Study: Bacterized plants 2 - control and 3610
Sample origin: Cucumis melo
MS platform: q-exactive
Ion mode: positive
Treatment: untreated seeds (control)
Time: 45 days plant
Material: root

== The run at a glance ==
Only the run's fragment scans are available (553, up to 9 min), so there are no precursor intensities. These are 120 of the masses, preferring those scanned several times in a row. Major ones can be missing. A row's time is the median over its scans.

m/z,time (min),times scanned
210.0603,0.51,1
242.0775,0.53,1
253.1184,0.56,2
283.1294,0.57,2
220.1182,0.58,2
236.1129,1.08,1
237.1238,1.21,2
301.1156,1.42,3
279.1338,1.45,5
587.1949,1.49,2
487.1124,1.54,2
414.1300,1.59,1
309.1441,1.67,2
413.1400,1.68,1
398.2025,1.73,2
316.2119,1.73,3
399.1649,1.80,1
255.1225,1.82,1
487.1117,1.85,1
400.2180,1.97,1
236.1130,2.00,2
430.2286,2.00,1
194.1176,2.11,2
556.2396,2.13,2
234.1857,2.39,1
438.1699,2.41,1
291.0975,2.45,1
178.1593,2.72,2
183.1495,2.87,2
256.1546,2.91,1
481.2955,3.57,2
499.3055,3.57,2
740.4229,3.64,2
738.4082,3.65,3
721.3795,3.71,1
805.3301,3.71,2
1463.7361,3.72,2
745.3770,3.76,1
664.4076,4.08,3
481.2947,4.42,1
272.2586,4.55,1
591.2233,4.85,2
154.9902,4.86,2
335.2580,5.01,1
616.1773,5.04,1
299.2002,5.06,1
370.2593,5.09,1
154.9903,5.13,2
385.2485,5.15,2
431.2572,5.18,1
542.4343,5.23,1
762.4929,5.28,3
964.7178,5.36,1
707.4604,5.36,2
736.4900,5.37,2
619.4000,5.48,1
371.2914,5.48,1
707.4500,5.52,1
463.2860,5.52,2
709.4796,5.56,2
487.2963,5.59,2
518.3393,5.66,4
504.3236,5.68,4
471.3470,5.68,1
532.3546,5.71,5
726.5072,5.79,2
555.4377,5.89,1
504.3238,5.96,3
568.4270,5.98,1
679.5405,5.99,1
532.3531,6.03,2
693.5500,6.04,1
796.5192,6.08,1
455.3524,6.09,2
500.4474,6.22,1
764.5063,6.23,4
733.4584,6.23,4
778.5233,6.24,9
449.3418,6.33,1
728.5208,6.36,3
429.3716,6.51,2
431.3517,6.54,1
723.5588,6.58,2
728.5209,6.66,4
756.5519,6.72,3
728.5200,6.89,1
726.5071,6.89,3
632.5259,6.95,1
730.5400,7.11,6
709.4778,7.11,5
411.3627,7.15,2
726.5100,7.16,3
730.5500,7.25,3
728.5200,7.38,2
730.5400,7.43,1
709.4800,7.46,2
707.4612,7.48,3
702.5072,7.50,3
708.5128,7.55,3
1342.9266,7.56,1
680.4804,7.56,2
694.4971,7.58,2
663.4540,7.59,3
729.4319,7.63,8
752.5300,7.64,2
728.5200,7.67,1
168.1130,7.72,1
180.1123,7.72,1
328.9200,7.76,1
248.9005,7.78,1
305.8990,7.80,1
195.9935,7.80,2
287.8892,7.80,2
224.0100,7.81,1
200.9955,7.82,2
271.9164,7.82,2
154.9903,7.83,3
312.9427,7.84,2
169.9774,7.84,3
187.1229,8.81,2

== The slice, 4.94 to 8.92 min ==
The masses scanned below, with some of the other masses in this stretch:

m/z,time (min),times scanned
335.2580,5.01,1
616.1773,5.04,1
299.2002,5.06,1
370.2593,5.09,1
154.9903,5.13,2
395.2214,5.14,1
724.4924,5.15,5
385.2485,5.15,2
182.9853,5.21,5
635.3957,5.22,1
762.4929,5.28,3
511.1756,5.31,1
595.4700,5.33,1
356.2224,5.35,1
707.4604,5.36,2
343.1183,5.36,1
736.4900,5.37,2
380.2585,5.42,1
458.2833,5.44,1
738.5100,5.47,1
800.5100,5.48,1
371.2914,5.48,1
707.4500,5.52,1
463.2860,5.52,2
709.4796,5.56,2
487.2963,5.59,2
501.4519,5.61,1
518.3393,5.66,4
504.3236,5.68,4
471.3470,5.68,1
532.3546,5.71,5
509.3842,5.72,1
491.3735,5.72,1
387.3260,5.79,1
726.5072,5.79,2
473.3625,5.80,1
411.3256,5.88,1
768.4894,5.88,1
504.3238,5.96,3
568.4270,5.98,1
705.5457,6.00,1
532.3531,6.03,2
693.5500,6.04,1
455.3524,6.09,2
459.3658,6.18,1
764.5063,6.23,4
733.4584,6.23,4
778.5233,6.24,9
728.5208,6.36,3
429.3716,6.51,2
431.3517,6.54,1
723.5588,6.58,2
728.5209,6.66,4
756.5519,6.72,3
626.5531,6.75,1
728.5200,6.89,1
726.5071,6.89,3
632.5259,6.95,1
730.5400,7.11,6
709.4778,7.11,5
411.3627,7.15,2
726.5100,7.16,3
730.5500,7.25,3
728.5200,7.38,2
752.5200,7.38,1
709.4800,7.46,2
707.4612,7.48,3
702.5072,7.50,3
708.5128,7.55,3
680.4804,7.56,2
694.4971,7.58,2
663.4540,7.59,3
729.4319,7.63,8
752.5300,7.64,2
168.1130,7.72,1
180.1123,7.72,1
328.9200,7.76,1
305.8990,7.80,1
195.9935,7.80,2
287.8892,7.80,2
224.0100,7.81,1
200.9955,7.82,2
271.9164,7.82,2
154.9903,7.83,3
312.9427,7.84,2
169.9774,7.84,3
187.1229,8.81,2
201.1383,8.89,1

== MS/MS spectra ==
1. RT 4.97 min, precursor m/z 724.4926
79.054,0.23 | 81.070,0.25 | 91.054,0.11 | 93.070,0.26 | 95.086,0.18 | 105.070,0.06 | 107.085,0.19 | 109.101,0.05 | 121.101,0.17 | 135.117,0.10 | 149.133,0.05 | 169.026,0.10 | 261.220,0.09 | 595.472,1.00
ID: Best ion formula, uncertain: C40H71NO8P+.
Peak assignments:
79.054 C6H7+
81.070 C6H9+
91.054 C7H7+
93.070 C7H9+
95.086 C7H11+
105.070 C8H9+
107.085 C8H11+
109.101 C8H13+
121.101 C9H13+
135.117 C10H15+
149.133 C11H17+
169.026 C4H10O5P+
261.220 C18H29O+

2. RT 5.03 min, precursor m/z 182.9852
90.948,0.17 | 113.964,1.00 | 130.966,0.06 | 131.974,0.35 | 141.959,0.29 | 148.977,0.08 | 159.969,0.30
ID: Reads as inorganic or metal-containing ion.

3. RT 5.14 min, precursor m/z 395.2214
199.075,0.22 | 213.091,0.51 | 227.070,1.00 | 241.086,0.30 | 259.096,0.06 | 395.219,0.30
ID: The ion is C25H31O4+.
Peak assignments:
199.075 C13H11O2+
213.091 C14H13O2+
227.070 C14H11O3+
241.086 C15H13O3+
259.096 C15H15O4+
395.219 precursor

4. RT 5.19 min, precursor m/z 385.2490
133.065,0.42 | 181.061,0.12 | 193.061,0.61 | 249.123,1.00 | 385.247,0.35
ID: Ion C23H33N2O3+, likely [M+H]+ of C23H32N2O3; structure open. Class: Quinolines and derivatives.
Peak assignments:
133.065 C9H9O+
181.061 C8H9N2O3+
193.061 C9H9N2O3+
249.123 C13H17N2O3+
385.247 precursor
Structure candidates for C23H32N2O3 [M+H]+, most likely first:
CCCCn1c(=O)c(OCC=C(C)CCC=C(C)C)c(O)c2ccc(N)cc21 (0.23)
CCCCn1c(=O)c(O)c(OCC=C(C)CCC=C(C)C)c2ccc(N)cc21 (0.12)
CCCCOc1c(OCC=C(C)CCC=C(C)C)c2ccc(N)cc2[nH]c1=O (0.08)
CCCCOc1c(OCC=C(C)CCC=C(C)C)c(=O)[nH]c2cc(N)ccc12 (0.06)
not listed (0.51)

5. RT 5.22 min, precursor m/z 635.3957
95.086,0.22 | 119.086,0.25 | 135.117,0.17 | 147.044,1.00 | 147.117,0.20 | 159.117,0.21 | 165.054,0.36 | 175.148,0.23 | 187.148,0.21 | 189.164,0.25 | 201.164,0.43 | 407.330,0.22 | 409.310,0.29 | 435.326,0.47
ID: Ion C39H55O7+, likely [M+H]+ of C39H54O7; structure open.
Peak assignments:
95.086 C7H11+
119.086 C9H11+
135.117 C10H15+
147.044 C9H7O2+
147.117 C11H15+
159.117 C12H15+
165.054 C9H9O3+
175.148 C13H19+
187.148 C14H19+
189.164 C14H21+
201.164 C15H21+
407.330 C29H43O+
409.310 C28H41O2+
435.326 C30H43O2+

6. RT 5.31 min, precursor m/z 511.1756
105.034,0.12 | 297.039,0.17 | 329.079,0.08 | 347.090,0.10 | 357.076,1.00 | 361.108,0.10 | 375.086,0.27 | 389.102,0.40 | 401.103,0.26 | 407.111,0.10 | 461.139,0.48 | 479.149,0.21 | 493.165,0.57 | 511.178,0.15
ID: Ion C31H27O7+, likely [M+H]+ of C31H26O7; structure open.
Peak assignments:
105.034 C7H5O+
297.039 C16H9O6+
347.090 C21H15O5+
357.076 C22H13O5+
361.108 C22H17O5+
375.086 C22H15O6+
389.102 C23H17O6+
401.103 C24H17O6+
407.111 C23H19O7+
461.139 C30H21O5+
479.149 C30H23O6+ (loss of CH4O)
493.165 C31H25O6+ (loss of H2O)
511.178 precursor

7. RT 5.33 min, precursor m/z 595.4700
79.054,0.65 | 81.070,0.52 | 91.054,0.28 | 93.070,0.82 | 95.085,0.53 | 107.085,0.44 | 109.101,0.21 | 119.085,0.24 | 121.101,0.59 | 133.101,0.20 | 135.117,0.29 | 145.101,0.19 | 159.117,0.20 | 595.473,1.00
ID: The ion is C39H63O4+. Class: Glycerolipids.
Peak assignments:
79.054 C6H7+
81.070 C6H9+
91.054 C7H7+
93.070 C7H9+
95.085 C7H11+
107.085 C8H11+
109.101 C8H13+
119.085 C9H11+
121.101 C9H13+
133.101 C10H13+
135.117 C10H15+
145.101 C11H13+
159.117 C12H15+
595.473 precursor

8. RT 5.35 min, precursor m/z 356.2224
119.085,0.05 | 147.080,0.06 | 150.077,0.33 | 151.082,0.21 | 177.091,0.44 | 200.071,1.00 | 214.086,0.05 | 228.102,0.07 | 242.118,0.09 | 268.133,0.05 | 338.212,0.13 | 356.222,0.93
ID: The ion is C22H30NO3+. Class: Pyridines and derivatives.
Peak assignments:
119.085 C9H11+
147.080 C10H11O+
177.091 C11H13O2+
200.071 C12H10NO2+
214.086 C13H12NO2+
228.102 C14H14NO2+
242.118 C15H16NO2+
268.133 C17H18NO2+ (loss of C5H12O)
338.212 C22H28NO2+ (loss of H2O)
356.222 precursor

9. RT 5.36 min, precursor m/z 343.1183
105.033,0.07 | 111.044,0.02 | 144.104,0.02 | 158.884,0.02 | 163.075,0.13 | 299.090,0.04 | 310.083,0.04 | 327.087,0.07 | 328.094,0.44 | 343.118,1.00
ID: Ion C19H19O6+, likely [M+H]+ of C19H18O6; structure open.
Peak assignments:
105.033 C7H5O+
111.044 C6H7O2+
163.075 C10H11O2+
299.090 C17H15O5+ (loss of C2H4O)
327.087 C18H15O6+ (loss of CH4)
328.094 C18H16O6+•
343.118 precursor

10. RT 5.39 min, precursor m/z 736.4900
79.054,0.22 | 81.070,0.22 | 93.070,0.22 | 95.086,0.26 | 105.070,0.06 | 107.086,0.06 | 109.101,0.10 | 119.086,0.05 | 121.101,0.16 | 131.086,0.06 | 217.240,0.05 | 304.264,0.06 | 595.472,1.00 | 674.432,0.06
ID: Lipid: PE 36:6 (C41H70NO8P, [M+H]+).
Peak assignments:
79.054 C6H7+
81.070 C6H9+
93.070 C7H9+
95.086 C7H11+
105.070 C8H9+
107.086 C8H11+
109.101 C8H13+
119.086 C9H11+
121.101 C9H13+
131.086 C10H11+
304.264 C20H34NO+
595.472 C39H63O4+

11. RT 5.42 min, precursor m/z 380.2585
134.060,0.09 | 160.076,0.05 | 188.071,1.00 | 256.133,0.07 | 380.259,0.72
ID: Ion C25H34NO2+, likely [M+H]+ of C25H33NO2; structure open. Class: Prenol lipids.
Peak assignments:
134.060 C8H8NO+
160.076 C10H10NO+
188.071 C11H10NO2+
256.133 C16H18NO2+
380.259 precursor
Structure candidates for C25H33NO2 [M+H]+, most likely first:
aurachin C, CC(C)=CCCC(C)=CCCC(C)=CCc1c(C)n(O)c2ccccc2c1=O (0.24)
aurachin B, CC(C)=CCCC(C)=CCCC(C)=CCc1c(O)c(C)[n+]([O-])c2ccccc12 (0.06)
CC(C)=CCCC(C)=CCCC(C)=CCc1c(C)[nH]c2cccc(O)c2c1=O (0.04)
not listed (0.66)

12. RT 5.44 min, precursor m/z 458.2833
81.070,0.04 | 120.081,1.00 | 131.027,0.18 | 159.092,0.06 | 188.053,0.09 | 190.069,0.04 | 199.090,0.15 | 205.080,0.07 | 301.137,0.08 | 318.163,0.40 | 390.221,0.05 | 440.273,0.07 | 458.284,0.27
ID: Best ion formula, uncertain: C26H40N3O2S+.
Peak assignments:
81.070 C6H9+
120.081 C8H10N+
131.027 C4H7N2OS+
159.092 C10H11N2+
188.053 C11H10NS+
190.069 C11H12NS+
199.090 C9H15N2OS+
205.080 C11H13N2S+
301.137 C17H21N2OS+
318.163 C17H24N3OS+
390.221 C21H32N3O2S+ (loss of C5H8)
440.273 C26H38N3OS+ (loss of H2O)
458.284 precursor
Structure candidates for C26H39N3O2S [M+H]+, most likely first:
CCCCCCC(=O)N(CCC)CCC(C)C(=O)NC(Cc1ccccc1)c1nccs1 (0.15)
not listed (0.85)

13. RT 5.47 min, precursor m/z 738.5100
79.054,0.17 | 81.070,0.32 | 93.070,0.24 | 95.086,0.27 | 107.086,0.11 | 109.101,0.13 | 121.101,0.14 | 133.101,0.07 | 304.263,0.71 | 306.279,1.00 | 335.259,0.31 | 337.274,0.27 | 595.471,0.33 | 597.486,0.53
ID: phosphatidylethanolamine; PE 36:5; C41H72NO8P; [M+H]+.
Peak assignments:
79.054 C6H7+
81.070 C6H9+
93.070 C7H9+
95.086 C7H11+
107.086 C8H11+
109.101 C8H13+
121.101 C9H13+
133.101 C10H13+
304.263 C20H34NO+
306.279 C20H36NO+
335.259 C21H35O3+
337.274 C21H37O3+

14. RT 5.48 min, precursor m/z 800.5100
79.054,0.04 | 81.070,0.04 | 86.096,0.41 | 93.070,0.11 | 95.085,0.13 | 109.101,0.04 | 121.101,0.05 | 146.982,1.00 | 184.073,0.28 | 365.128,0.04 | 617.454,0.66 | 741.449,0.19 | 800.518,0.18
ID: Fragments with one fitting formula: 121.101 C9H13+, 95.085 C7H11+, 93.070 C7H9+, 86.096 C5H12N+.

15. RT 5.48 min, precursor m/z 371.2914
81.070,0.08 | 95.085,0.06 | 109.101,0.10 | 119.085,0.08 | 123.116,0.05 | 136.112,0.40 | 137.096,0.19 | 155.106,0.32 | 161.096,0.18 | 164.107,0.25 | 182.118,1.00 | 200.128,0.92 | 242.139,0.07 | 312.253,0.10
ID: The ion is C20H39N2O4+. Class: Fatty Acyls.
Peak assignments:
81.070 C6H9+
95.085 C7H11+
109.101 C8H13+
119.085 C9H11+
123.116 C9H15+
136.112 C9H14N+
137.096 C9H13O+
155.106 C9H15O2+
161.096 C11H13O+
164.107 C10H14NO+
182.118 C10H16NO2+
200.128 C10H18NO3+
242.139 C12H20NO4+
312.253 C18H34NO3+ (loss of C2H5NO)

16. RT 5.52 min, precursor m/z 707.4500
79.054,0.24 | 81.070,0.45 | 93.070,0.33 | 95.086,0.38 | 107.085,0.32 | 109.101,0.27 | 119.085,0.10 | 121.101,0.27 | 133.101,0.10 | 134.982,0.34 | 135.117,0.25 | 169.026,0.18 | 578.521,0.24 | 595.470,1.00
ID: Fragments with one fitting formula: 135.117 C10H15+, 133.101 C10H13+, 121.101 C9H13+, 119.085 C9H11+, 109.101 C8H13+, 107.085 C8H11+, 95.086 C7H11+, 93.070 C7H9+, 81.070 C6H9+, 79.054 C6H7+. Tentative formulas, best first: C41H64NaO8+ 0.09.

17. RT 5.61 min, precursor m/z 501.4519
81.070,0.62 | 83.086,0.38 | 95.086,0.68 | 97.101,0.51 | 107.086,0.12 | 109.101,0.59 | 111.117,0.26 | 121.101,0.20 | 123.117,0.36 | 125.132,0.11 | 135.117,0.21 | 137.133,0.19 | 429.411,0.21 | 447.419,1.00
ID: Ion C30H61O5+, likely [M+H]+ of C30H60O5; structure open.
Peak assignments:
81.070 C6H9+
83.086 C6H11+
95.086 C7H11+
97.101 C7H13+
107.086 C8H11+
109.101 C8H13+
111.117 C8H15+
121.101 C9H13+
123.117 C9H15+
125.132 C9H17+
135.117 C10H15+
137.133 C10H17+
429.411 C30H53O+
447.419 C30H55O2+ (loss of 3 H2O)
Structure candidates for C30H60O5 [M+H]+, most likely first:
15,28,30-trihydroxytriacontanoic acid, O=C(O)CCCCCCCCCCCCCC(O)CCCCCCCCCCCCC(O)CCO (0.06)
2-[2,2,3,3-tetrakis(2-hydroxyethyl)cycloicosyl]ethanol, OCCC1CCCCCCCCCCCCCCCCCC(CCO)(CCO)C1(CCO)CCO (0.04)
not listed (0.90)

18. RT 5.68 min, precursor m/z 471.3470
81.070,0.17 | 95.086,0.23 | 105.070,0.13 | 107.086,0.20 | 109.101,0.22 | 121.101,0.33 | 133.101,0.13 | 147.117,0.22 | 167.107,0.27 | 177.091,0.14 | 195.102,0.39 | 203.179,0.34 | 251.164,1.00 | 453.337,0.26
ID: The ion is C30H47O4+.
Peak assignments:
81.070 C6H9+
95.086 C7H11+
105.070 C8H9+
107.086 C8H11+
109.101 C8H13+
121.101 C9H13+
133.101 C10H13+
147.117 C11H15+
167.107 C10H15O2+
177.091 C11H13O2+
195.102 C11H15O3+
203.179 C15H23+
251.164 C15H23O3+
453.337 C30H45O3+ (loss of H2O)

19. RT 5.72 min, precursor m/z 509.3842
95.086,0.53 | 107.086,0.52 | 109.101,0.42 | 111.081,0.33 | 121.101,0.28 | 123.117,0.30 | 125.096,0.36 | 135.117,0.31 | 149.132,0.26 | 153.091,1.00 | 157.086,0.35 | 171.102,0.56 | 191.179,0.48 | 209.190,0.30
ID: The ion is C30H53O6+.
Peak assignments:
95.086 C7H11+
107.086 C8H11+
109.101 C8H13+
111.081 C7H11O+
121.101 C9H13+
123.117 C9H15+
125.096 C8H13O+
135.117 C10H15+
149.132 C11H17+
153.091 C9H13O2+
157.086 C8H13O3+
171.102 C9H15O3+
191.179 C14H23+
209.190 C14H25O+

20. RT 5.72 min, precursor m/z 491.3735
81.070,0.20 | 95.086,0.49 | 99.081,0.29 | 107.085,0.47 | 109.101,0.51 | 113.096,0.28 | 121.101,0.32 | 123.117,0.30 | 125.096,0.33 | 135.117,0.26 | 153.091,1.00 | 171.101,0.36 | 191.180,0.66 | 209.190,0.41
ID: The ion is C30H51O5+.
Peak assignments:
81.070 C6H9+
95.086 C7H11+
99.081 C6H11O+
107.085 C8H11+
109.101 C8H13+
113.096 C7H13O+
121.101 C9H13+
123.117 C9H15+
125.096 C8H13O+
135.117 C10H15+
153.091 C9H13O2+
171.101 C9H15O3+
191.180 C14H23+
209.190 C14H25O+

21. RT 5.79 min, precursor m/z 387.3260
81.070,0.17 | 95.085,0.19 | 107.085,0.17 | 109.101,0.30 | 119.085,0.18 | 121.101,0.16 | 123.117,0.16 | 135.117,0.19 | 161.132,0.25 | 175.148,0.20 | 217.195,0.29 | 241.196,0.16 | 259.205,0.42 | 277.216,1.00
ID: Level 4: C26H43O2+.
Peak assignments:
81.070 C6H9+
95.085 C7H11+
107.085 C8H11+
109.101 C8H13+
119.085 C9H11+
121.101 C9H13+
123.117 C9H15+
135.117 C10H15+
161.132 C12H17+
175.148 C13H19+
217.195 C16H25+
241.196 C18H25+
259.205 C18H27O+
277.216 C18H29O2+

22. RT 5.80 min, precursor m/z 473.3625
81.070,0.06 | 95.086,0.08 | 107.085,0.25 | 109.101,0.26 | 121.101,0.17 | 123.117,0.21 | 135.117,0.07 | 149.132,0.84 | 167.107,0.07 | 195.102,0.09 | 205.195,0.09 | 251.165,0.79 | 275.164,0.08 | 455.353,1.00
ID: The ion is C30H49O4+.
Peak assignments:
81.070 C6H9+
95.086 C7H11+
107.085 C8H11+
109.101 C8H13+
121.101 C9H13+
123.117 C9H15+
135.117 C10H15+
149.132 C11H17+
167.107 C10H15O2+
195.102 C11H15O3+
205.195 C15H25+
251.165 C15H23O3+
275.164 C17H23O3+
455.353 C30H47O3+ (loss of H2O)

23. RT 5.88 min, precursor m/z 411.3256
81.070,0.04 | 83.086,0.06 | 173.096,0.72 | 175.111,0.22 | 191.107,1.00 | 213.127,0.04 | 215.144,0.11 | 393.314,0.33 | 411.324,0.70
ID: The ion is C28H43O2+.
Peak assignments:
81.070 C6H9+
83.086 C6H11+
173.096 C12H13O+
175.111 C12H15O+
191.107 C12H15O2+
213.127 C15H17O+
215.144 C15H19O+
393.314 C28H41O+ (loss of H2O)
411.324 precursor

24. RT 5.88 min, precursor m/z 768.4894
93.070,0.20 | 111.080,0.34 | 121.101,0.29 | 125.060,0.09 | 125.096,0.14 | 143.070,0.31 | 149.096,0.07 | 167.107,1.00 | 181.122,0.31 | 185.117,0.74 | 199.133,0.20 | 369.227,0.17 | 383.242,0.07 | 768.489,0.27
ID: [M+NH4]+, C41H66O12, CCC1CC2CCC(O2)C(C)C(=O)OC(C)CC2CCC(O2)C(C)C(=O)OC(C)CC2CCC(O2)C(C)C(=O)OC(C)CC2CCC(O2)C(C)C(=O)O1, Monactin [level 2].
Peak assignments:
93.070 C7H9+
111.080 C7H11O+
121.101 C9H13+
125.060 C7H9O2+
125.096 C8H13O+
143.070 C7H11O3+
149.096 C10H13O+
167.107 C10H15O2+
181.122 C11H17O2+
185.117 C10H17O3+
199.133 C11H19O3+
369.227 C20H33O6+
383.242 C21H35O6+
768.489 precursor

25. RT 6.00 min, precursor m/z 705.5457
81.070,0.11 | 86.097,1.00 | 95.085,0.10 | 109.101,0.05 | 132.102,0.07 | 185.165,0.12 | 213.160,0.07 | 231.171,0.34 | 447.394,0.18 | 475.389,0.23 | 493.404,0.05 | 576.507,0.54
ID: Fragments with one fitting formula: 109.101 C8H13+, 95.085 C7H11+, 86.097 C5H12N+, 81.070 C6H9+.

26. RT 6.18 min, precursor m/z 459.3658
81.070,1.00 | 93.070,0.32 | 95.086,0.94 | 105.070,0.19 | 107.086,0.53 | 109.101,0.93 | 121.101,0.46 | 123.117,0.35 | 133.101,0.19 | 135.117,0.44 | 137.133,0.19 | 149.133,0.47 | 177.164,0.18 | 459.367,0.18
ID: Tentative formulas, best first: C30H51OS+ 0.84; C26H51O6+ 0.16. If C30H51OS+: assigned ions: 177.164 C13H21+, 149.133 C11H17+, 137.133 C10H17+, 135.117 C10H15+, 133.101 C10H13+, 123.117 C9H15+, 121.101 C9H13+, 109.101 C8H13+, 107.086 C8H11+, 105.070 C8H9+, 95.086 C7H11+, 93.070 C7H9+, 81.070 C6H9+.

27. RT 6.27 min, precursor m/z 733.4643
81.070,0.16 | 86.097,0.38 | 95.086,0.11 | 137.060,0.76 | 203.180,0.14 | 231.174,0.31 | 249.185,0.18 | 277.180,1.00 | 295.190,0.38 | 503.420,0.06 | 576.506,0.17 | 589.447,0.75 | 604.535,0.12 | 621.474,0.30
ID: Fragments with one fitting formula: 95.086 C7H11+, 86.097 C5H12N+, 81.070 C6H9+. Tentative formulas, best first: C40H65N2O10+ 0.09.

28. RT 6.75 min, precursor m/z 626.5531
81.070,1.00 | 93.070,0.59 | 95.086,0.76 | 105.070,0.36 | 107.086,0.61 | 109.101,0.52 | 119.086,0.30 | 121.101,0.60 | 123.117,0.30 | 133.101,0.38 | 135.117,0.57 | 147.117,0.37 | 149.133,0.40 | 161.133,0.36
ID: Best ion formula, uncertain: C41H72NO3+.
Peak assignments:
81.070 C6H9+
93.070 C7H9+
95.086 C7H11+
105.070 C8H9+
107.086 C8H11+
109.101 C8H13+
119.086 C9H11+
121.101 C9H13+
123.117 C9H15+
133.101 C10H13+
135.117 C10H15+
147.117 C11H15+
149.133 C11H17+
161.133 C12H17+

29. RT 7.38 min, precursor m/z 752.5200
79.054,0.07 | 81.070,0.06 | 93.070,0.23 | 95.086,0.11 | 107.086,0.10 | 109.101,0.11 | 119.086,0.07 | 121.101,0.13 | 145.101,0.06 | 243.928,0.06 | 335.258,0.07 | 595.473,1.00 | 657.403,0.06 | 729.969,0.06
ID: Tentatively CCC=CCC=CCC=CCC=CCCCCC(=O)OC(COC(=O)CCCCCCCC=CCC=CCCCCCC)COP(=O)(O)OCC or a related isomer (C42H71O8P, [M+NH4]+).
Peak assignments:
79.054 C6H7+
81.070 C6H9+
93.070 C7H9+
95.086 C7H11+
107.086 C8H11+
109.101 C8H13+
119.086 C9H11+
121.101 C9H13+
145.101 C11H13+
335.258 C21H35O3+

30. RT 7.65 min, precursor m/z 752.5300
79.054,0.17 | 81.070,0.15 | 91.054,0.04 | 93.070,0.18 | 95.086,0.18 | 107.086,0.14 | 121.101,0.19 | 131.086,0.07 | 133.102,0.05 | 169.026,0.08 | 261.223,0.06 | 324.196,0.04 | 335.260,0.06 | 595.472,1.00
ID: Fragments with one fitting formula: 133.102 C10H13+, 131.086 C10H11+, 121.101 C9H13+, 107.086 C8H11+, 95.086 C7H11+, 93.070 C7H9+, 81.070 C6H9+, 79.054 C6H7+.

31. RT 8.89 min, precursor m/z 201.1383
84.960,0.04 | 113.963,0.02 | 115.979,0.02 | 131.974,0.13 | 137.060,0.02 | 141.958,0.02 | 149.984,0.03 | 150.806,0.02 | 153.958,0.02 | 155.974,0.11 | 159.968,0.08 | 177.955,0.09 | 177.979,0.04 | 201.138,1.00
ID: Reads as inorganic or metal-containing ion.

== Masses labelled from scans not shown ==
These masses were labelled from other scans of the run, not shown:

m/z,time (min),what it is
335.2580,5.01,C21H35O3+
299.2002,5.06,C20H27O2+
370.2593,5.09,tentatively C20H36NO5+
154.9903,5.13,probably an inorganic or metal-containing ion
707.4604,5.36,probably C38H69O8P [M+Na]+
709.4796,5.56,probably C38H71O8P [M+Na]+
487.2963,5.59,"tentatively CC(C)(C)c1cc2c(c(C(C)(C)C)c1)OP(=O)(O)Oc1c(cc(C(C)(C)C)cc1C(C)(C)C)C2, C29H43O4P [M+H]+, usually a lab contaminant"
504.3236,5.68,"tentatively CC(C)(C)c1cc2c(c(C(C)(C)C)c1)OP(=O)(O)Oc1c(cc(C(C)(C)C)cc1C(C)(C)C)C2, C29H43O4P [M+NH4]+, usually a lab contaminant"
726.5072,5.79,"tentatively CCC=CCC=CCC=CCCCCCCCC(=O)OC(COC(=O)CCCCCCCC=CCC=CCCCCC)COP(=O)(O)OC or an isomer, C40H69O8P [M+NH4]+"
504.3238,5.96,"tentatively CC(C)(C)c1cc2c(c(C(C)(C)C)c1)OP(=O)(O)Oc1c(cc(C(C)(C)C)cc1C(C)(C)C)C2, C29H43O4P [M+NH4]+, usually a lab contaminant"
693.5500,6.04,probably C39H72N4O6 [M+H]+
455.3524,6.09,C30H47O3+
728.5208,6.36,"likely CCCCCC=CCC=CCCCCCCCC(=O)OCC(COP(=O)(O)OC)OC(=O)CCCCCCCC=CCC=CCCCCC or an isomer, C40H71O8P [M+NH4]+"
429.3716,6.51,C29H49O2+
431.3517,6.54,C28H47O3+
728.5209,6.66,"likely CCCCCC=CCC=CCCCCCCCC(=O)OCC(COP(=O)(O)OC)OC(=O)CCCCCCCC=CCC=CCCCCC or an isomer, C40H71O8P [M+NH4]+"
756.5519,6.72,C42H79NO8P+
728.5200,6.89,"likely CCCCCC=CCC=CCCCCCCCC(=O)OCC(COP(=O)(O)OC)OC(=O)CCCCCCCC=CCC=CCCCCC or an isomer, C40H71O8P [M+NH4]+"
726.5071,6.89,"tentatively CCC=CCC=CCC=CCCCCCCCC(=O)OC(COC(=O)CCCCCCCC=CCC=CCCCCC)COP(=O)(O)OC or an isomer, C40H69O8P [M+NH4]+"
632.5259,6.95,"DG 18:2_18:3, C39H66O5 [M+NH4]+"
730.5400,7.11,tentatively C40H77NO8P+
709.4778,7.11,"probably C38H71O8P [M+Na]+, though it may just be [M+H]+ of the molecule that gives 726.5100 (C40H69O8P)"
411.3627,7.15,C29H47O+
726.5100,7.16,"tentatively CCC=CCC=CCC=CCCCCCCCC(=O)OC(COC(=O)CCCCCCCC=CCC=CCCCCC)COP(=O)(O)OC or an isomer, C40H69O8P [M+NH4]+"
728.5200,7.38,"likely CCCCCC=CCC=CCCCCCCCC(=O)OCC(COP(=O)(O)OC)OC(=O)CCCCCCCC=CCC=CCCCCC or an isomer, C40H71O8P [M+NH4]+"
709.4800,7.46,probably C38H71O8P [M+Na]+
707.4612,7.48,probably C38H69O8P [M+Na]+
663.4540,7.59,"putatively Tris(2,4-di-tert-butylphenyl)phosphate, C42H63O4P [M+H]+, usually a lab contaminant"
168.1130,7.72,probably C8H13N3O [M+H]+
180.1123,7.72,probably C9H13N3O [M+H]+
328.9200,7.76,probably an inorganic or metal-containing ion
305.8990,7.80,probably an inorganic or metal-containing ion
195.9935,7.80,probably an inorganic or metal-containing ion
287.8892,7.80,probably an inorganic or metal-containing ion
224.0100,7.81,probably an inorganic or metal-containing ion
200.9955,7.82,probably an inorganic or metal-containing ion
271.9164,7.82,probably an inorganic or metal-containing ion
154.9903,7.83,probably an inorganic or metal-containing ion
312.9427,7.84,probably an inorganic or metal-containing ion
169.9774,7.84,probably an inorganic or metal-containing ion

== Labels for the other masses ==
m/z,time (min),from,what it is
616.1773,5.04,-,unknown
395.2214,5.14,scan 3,C25H31O4+
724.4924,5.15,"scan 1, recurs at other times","tentatively C40H71NO8P+ (perhaps background, or a peak's tail)"
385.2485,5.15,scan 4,probably C23H32N2O3 [M+H]+
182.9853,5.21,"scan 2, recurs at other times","probably an inorganic or metal-containing ion (perhaps background, or a peak's tail)"
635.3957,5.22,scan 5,probably C39H54O7 [M+H]+
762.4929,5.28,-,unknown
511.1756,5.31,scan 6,probably C31H26O7 [M+H]+
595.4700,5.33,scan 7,C39H63O4+
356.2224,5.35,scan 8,C22H30NO3+
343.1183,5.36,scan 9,probably C19H18O6 [M+H]+
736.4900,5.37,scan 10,"PE 36:6, C41H70NO8P [M+H]+"
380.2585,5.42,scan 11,probably C25H33NO2 [M+H]+
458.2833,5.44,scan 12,tentatively C26H40N3O2S+
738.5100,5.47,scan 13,"PE 36:5, C41H72NO8P [M+H]+"
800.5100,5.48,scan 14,unknown
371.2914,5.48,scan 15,C20H39N2O4+
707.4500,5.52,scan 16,unknown
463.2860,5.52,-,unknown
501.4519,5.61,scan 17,probably C30H60O5 [M+H]+
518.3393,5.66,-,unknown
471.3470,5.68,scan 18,C30H47O4+
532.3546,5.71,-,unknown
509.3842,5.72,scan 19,C30H53O6+
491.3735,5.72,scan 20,C30H51O5+
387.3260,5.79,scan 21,C26H43O2+
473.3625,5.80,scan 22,C30H49O4+
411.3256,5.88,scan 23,C28H43O2+
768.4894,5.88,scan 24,"putatively Monactin, C41H66O12 [M+NH4]+"
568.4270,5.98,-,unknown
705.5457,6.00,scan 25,unknown
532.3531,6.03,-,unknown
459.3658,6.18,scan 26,unknown
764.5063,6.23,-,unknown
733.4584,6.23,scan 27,unknown
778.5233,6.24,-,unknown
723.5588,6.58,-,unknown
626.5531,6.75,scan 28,tentatively C41H72NO3+
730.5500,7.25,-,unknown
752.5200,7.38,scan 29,"tentatively CCC=CCC=CCC=CCC=CCCCCC(=O)OC(COC(=O)CCCCCCCC=CCC=CCCCCCC)COP(=O)(O)OCC or an isomer, C42H71O8P [M+NH4]+"
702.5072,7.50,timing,probably [M+NH4]+ of the molecule that gives 707.4612 (C38H69O8P)
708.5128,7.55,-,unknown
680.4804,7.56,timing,"probably [M+NH4]+ of the molecule that gives 663.4540 (putatively Tris(2,4-di-tert-butylphenyl)phosphate), usually a lab contaminant"
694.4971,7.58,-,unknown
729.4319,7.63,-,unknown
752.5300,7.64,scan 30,unknown
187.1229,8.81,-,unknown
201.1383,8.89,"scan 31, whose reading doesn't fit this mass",unknown

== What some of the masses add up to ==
- At 7.48 min, 2 masses probably come from one molecule, C38H69O8P: 707.4612 [M+Na]+ and 702.5072 [M+NH4]+.
- At 7.59 min, 2 masses probably come from one molecule, putatively Tris(2,4-di-tert-butylphenyl)phosphate (C42H63O4P), usually a lab contaminant: 663.4540 [M+H]+ and 680.4804 [M+NH4]+.